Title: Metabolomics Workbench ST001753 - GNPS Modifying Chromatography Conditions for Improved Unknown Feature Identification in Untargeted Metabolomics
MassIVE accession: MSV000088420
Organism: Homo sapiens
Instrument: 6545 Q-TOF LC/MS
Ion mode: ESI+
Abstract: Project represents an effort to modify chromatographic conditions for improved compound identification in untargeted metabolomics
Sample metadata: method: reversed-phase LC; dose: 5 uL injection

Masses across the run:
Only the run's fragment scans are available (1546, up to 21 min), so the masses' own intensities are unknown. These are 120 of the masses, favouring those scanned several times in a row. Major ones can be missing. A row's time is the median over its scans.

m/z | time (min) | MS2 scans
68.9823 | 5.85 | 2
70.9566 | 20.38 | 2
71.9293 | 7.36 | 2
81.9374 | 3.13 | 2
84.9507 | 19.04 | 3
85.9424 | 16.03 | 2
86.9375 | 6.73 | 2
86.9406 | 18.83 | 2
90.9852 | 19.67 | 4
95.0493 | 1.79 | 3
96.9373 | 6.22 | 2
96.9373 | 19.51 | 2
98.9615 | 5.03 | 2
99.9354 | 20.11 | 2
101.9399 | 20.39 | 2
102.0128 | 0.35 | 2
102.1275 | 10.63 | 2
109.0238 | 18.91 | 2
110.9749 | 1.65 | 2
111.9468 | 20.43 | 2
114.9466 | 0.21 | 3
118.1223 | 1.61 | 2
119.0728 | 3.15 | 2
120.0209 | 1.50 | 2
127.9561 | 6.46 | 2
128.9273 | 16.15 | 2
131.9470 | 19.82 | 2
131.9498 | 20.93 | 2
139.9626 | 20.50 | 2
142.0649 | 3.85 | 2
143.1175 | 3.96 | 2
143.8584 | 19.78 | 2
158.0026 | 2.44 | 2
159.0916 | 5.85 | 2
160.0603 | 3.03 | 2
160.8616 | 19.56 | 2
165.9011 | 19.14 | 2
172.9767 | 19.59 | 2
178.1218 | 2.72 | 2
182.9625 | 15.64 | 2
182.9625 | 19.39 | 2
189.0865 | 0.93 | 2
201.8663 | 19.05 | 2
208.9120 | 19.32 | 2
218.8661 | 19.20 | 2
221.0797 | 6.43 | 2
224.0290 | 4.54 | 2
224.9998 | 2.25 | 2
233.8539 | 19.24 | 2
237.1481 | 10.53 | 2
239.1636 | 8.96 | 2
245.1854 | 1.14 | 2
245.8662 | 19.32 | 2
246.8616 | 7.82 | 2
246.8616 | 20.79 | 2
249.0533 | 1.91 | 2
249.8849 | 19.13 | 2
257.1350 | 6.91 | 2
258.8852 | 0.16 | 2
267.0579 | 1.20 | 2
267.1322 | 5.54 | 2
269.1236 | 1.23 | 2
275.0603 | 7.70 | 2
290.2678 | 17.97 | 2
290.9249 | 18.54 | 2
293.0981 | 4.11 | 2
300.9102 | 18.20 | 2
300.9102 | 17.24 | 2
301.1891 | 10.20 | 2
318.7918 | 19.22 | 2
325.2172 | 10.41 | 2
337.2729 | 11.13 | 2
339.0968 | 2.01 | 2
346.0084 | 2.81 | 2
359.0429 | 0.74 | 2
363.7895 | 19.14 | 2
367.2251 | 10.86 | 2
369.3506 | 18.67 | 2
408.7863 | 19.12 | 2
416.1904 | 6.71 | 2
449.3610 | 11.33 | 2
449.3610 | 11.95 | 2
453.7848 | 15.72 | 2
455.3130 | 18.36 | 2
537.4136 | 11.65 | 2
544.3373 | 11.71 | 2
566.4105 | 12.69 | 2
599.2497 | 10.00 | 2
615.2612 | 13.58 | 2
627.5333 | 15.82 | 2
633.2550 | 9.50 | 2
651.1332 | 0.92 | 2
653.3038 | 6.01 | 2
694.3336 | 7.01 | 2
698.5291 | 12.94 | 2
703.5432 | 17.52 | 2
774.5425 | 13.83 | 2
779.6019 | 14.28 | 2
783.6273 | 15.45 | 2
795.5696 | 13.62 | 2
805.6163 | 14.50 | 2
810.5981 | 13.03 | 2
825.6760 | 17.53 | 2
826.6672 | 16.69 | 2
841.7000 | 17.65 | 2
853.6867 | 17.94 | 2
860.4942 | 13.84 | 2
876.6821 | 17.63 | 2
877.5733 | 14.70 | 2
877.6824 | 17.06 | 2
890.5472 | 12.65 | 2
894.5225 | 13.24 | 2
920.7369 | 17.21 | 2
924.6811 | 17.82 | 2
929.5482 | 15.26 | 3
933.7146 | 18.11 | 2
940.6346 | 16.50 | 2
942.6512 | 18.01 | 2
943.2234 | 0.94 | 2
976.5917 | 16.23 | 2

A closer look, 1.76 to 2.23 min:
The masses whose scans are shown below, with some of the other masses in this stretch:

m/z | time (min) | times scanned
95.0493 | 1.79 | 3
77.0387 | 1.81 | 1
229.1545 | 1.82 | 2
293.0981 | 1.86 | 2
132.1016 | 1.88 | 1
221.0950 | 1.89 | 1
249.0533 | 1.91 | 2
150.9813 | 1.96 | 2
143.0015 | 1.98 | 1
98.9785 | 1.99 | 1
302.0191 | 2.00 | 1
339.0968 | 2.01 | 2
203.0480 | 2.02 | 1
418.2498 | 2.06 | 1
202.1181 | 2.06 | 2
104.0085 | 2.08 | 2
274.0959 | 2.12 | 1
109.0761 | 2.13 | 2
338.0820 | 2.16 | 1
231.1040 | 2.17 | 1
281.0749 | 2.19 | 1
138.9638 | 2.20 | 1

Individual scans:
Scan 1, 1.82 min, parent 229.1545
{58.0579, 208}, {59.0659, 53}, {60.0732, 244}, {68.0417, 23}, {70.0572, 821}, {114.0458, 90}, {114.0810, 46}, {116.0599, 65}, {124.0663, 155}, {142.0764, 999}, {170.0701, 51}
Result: Ion formula C11H21N2O3+; adduct and structure open. This scan alone may not settle the call.

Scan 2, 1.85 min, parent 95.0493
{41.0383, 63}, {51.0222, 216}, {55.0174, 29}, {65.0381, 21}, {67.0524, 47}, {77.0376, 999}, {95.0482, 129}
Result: Tentatively Phenol, Oc1ccccc1 (C6H6O, [M+H]+). This scan alone may not settle the call.
Structure candidates for C6H6O [M+H]+, most likely first:
Phenol, Oc1ccccc1: 0.68
other: 0.32
Fragment ions:
m/z 95.0482 precursor
m/z 77.0376 C6H5+ (H2O lost)
m/z 51.0222 C4H3+ (C2H4O lost)
m/z 41.0383 C3H5+ (C3H2O lost)

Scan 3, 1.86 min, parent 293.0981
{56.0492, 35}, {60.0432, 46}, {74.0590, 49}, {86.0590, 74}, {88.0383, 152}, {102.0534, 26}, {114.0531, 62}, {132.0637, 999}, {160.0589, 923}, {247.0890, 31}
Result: C10H16N2O8, seen as [M+H]+. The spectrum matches EDTA, O=C(O)CN(CCN(CC(=O)O)CC(=O)O)CC(=O)O (MSI level 2).
Fragment ions:
m/z 160.0589 C6H10NO4+ from *CCN(CC(=O)O)CC(=O)O
m/z 132.0637 C5H10NO3+ (C5H7NO5 lost)
m/z 114.0531 C5H8NO2+ (C5H9NO6 lost)
m/z 102.0534 C4H8NO2+ (C6H9NO6 lost)
m/z 88.0383 C3H6NO2+
m/z 86.0590 C4H8NO+
m/z 74.0590 C3H8NO+
m/z 60.0432 C2H6NO+
m/z 56.0492 C3H6N+

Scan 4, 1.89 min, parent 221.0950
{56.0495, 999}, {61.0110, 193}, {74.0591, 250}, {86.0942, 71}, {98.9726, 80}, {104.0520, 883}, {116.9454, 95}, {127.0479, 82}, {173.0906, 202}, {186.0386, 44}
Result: Ion C8H17N2O3S+, likely [M+H]+ of C8H16N2O3S; structure open.
Structure candidates for C8H16N2O3S [M+H]+, most likely first:
H-Met-Ala-OH, CSCCC(N)C(=O)NC(C)C(=O)O: 0.43
Alanyl-methionine, CSCCC(NC(=O)C(C)N)C(=O)O: 0.21
other: 0.36
Fragment ions:
m/z 173.0906 C7H13N2O3+ (CH4S lost)
m/z 104.0520 C4H10NS+ (C4H7NO3 lost)
m/z 74.0591 C3H8NO+ (C5H9NO2S lost)
m/z 61.0110 C2H5S+ (C6H12N2O3 lost)
m/z 56.0495 C3H6N+ (C5H11NO3S lost)

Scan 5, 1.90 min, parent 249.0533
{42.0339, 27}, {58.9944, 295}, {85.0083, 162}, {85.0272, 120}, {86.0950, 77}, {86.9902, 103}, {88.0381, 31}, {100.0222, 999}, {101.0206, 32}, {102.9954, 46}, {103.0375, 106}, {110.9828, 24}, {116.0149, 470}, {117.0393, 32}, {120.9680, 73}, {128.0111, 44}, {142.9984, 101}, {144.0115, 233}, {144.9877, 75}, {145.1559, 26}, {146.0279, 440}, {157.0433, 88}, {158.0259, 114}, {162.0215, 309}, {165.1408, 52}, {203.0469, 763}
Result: Ion C8H13N2O5S+, likely [M+H]+ of C8H12N2O5S; structure open.
Structure candidates for C8H12N2O5S [M+H]+, most likely first:
CC1(C(=O)O)NC(C(=O)NCC(=O)O)CS1 (in silico): 0.17
O=C(O)CNC(=O)C1CSCC(C(=O)O)N1 (in silico): 0.03
other: 0.80
Fragment ions:
m/z 203.0469 C7H11N2O3S+ (CH2O2 lost)
m/z 162.0215 C5H8NO3S+ (C3H5NO2 lost)
m/z 158.0259 C6H8NO2S+ (C2H5NO3 lost)
m/z 157.0433 C6H9N2OS+ (C2H4O4 lost)
m/z 144.9877 C3HN2O5+ (C5H12S lost)
m/z 144.0115 C5H6NO2S+ (C3H7NO3 lost)
m/z 116.0149 C4H6NOS+ (C4H7NO4 lost)
m/z 103.0375 C4H7O3+ (C4H6N2O2S lost)
m/z 102.9954 C2H3N2OS+ (C6H10O4 lost)
m/z 100.0222 C4H6NS+ (C4H7NO5 lost)
m/z 86.9902 C3H3OS+ (C5H10N2O4 lost)
m/z 86.0950 C5H12N+ (C3HNO5S lost)
m/z 85.0272 C4H5O2+ (C4H8N2O3S lost)
m/z 58.9944 C2H3S+ (C6H10N2O5 lost)

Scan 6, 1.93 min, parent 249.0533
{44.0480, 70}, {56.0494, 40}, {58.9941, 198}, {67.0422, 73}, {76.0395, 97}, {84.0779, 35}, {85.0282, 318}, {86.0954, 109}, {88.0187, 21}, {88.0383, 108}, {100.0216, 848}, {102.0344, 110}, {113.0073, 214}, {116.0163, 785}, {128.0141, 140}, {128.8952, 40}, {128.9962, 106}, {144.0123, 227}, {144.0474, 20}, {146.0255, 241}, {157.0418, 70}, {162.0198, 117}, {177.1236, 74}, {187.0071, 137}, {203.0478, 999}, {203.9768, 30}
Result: Ion C8H13N2O5S+, likely [M+H]+ of C8H12N2O5S; structure open. Likely class: Carboxylic acids and derivatives.
Structure candidates for C8H12N2O5S [M+H]+, most likely first:
CC1(C(=O)O)NC(C(=O)NCC(=O)O)CS1 (in silico): 0.17
O=C(O)CNC(=O)C1CSCC(C(=O)O)N1 (in silico): 0.03
other: 0.80
Fragment ions:
m/z 203.0478 C7H11N2O3S+ (CH2O2 lost)
m/z 162.0198 C5H8NO3S+ (C3H5NO2 lost)
m/z 157.0418 C6H9N2OS+ (C2H4O4 lost)
m/z 146.0255 C5H8NO2S+ (C3H5NO3 lost)
m/z 116.0163 C4H6NOS+ (C4H7NO4 lost)
m/z 102.0344 C7H4N+
m/z 100.0216 C4H6NS+ (C4H7NO5 lost)
m/z 88.0383 C3H6NO2+ (C5H7NO3S lost)
m/z 86.0954 C5H12N+ (C3HNO5S lost)
m/z 85.0282 C4H5O2+ (C4H8N2O3S lost)
m/z 76.0395 C2H6NO2+ (C6H7NO3S lost)
m/z 58.9941 C2H3S+ (C6H10N2O5 lost)
m/z 44.0480 C2H6N+

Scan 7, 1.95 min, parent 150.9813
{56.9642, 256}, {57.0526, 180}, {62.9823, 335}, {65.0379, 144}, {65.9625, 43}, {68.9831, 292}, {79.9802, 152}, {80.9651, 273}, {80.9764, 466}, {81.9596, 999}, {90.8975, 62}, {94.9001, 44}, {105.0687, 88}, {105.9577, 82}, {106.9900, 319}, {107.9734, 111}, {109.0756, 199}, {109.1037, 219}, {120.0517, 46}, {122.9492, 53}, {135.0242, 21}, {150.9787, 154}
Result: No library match. Formula: undetermined. Precursor loses CO2 to 106.9900.

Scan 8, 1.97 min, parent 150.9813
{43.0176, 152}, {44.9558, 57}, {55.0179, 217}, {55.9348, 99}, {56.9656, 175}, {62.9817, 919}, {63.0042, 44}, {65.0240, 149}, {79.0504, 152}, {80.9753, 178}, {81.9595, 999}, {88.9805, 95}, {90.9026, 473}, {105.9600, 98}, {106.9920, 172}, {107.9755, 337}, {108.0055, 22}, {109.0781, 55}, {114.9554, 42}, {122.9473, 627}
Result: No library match. Formula: undetermined. Precursor loses HNCO to 107.9755, CO2 to 106.9920.

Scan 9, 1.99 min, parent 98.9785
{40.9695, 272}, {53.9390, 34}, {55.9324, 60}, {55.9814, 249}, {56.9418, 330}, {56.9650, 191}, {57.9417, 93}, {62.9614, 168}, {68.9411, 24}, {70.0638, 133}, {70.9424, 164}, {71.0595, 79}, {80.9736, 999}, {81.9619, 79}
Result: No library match. Formula: undetermined.

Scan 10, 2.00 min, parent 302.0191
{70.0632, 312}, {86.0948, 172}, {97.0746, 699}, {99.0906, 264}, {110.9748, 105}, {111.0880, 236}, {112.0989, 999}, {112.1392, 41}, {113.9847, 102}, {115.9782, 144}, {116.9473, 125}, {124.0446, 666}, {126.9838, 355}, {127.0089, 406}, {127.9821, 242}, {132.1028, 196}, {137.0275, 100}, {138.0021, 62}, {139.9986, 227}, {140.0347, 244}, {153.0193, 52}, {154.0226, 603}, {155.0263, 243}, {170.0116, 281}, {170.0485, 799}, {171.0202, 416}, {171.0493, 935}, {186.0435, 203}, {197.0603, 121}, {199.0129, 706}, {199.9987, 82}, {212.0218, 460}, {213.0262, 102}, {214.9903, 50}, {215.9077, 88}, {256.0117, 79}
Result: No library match. Formula: undetermined. Fragments with one fitting formula: 99.0906 C5H11N2+, 86.0948 C5H12N+. Often a marker: 86.0948 (leucine or isoleucine immonium); isomers are possible.

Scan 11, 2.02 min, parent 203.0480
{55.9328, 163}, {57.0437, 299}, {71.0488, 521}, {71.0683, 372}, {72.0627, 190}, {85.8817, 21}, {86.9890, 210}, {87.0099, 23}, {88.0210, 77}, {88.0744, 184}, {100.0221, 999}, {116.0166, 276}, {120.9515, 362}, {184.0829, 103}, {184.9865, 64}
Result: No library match. Formula: undetermined. Fragments with one fitting formula: 88.0744 C4H10NO+, 57.0437 C2H5N2+.

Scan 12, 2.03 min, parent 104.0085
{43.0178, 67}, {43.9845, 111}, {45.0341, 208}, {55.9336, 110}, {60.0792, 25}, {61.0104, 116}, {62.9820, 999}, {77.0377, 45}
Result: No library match. Formula: undetermined. Fragments with one fitting formula: 43.0178 C2H3O+.

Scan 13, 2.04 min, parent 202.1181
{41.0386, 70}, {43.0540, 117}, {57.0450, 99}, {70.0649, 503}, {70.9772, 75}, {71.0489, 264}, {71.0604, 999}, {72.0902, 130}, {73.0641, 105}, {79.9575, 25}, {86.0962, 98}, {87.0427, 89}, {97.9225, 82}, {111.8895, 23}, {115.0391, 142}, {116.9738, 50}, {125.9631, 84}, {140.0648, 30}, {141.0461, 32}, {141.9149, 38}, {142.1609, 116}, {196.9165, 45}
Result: Ion C8H16N3O3+, likely [M+H]+ of C8H15N3O3; structure open.
Structure candidates for C8H15N3O3 [M+H]+, most likely first:
2-Oxo-5-(3,3-dimethylguanidine-1-yl)pentanoic acid, CN(C)C(N)=NCCCC(=O)C(=O)O: 0.32
5-(3,3'-dimethylguanidino)-2-oxopentanoate, CN=C(NC)NCCCC(=O)C(=O)O: 0.26
CN(C)NC=NCCCC(=O)C(=O)O: 0.05
other: 0.37
Fragment ions:
m/z 115.0391 C5H7O3+ (C3H9N3 lost)
m/z 87.0427 C4H7O2+ (C4H9N3O lost)
m/z 86.0962 C5H12N+ (C3H4N2O3 lost)
m/z 71.0604 C3H7N2+ (C5H9NO3 lost)
m/z 71.0489 C4H7O+ (C4H9N3O2 lost)
m/z 70.0649 C4H8N+ (C4H8N2O3 lost)
m/z 57.0450 C2H5N2+ (C6H11NO3 lost)
m/z 43.0540 C3H7+ (C5H9N3O3 lost)
m/z 41.0386 C3H5+ (C5H11N3O3 lost)

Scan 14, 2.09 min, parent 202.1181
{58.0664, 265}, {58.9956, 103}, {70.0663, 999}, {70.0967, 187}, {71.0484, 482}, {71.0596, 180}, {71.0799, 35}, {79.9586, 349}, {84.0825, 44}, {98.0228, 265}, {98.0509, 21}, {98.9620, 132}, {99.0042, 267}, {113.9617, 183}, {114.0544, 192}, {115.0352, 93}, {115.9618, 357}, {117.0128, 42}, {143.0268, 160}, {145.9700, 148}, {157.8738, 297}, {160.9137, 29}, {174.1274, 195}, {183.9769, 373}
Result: Ion formula C8H16N3O3+; adduct and structure open. This scan alone may not settle the call. Some main peaks are unassigned, so the spectrum may be mixed.

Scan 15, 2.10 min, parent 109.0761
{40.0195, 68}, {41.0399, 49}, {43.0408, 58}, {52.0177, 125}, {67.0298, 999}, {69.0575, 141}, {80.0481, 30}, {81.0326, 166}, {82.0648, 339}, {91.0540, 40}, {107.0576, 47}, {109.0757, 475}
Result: Ion C6H9N2+, likely [M+H]+ of C6H8N2; structure open.
Structure candidates for C6H8N2 [M+H]+, most likely first:
2-propylpropanedinitrile, CCCC(C#N)C#N: 0.24
2-(3,4-dihydro-2H-pyrrol-5-yl)acetonitrile, N#CCC1=NCCC1: 0.18
2-[[(E)-but-2-enylidene]amino]acetonitrile, CC=CC=NCC#N: 0.08
2-propan-2-ylpropanedinitrile, CC(C)C(C#N)C#N: 0.05
Adiponitrile, N#CCCCCC#N: 0.04
other: 0.41
Fragment ions:
m/z 109.0757 precursor
m/z 82.0648 C5H8N+ (HCN lost)
m/z 67.0298 C3H3N2+ (C3H6 lost)
m/z 52.0177 C3H2N+ (C3H7N lost)

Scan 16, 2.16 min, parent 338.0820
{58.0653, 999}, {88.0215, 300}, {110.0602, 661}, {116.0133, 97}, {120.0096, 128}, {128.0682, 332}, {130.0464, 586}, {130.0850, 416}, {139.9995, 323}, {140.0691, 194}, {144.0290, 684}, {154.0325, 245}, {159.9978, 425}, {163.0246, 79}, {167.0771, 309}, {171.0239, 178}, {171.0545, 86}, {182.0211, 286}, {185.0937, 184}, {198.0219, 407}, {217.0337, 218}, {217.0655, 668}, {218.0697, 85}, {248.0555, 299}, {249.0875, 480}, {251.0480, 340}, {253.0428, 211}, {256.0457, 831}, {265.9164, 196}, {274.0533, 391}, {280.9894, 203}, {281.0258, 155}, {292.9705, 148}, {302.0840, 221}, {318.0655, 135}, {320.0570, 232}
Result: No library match. Formula: undetermined. Fragments with one fitting formula: 110.0602 C6H8NO+, 58.0653 C3H8N+.

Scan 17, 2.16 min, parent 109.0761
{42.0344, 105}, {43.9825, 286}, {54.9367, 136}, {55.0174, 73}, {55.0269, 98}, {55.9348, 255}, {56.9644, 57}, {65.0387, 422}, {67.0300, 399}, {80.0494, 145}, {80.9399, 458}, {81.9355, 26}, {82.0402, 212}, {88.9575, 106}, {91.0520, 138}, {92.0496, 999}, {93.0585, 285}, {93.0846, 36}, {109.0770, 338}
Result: Ion C6H9N2+, likely [M+H]+ of C6H8N2; structure open.

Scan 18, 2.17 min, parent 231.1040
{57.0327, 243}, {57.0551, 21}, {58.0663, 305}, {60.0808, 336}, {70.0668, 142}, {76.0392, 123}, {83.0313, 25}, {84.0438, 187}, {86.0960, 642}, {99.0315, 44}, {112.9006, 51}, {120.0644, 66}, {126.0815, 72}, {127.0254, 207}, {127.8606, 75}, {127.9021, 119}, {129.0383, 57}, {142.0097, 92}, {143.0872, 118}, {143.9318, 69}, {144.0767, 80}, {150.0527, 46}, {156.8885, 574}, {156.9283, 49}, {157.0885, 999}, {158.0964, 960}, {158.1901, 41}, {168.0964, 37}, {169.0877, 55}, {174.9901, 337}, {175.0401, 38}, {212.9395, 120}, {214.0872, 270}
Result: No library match. Formula: undetermined. Fragments with one fitting formula: 120.0644 C4H10NO3+, 57.0327 C3H5O+.

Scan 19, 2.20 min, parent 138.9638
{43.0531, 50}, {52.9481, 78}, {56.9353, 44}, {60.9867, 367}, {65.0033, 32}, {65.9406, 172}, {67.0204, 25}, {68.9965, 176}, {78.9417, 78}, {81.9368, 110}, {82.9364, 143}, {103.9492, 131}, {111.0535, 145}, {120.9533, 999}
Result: Reads as inorganic or metal-containing ion.

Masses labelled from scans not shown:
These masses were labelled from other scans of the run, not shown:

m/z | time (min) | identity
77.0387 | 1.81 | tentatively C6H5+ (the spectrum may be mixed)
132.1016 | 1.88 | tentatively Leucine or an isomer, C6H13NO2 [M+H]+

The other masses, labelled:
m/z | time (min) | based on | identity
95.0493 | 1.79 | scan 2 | tentatively Phenol, C6H6O [M+H]+
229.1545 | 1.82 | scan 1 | probably C11H21N2O3+
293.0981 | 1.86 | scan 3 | putatively EDTA, C10H16N2O8 [M+H]+, usually a lab contaminant
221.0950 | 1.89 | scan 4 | probably C8H16N2O3S [M+H]+
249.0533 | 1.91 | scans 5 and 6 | probably C8H12N2O5S [M+H]+
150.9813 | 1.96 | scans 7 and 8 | unlabelled
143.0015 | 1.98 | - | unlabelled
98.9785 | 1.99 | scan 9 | unlabelled
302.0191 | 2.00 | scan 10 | unlabelled
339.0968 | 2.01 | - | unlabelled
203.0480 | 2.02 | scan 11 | unlabelled
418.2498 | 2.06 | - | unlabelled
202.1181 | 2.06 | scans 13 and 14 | probably C8H15N3O3 [M+H]+
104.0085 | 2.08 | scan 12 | unlabelled
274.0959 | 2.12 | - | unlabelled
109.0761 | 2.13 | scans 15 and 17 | probably C6H8N2 [M+H]+
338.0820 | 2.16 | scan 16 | unlabelled
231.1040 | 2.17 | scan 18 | unlabelled
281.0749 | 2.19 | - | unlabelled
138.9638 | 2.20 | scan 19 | probably an inorganic or metal-containing ion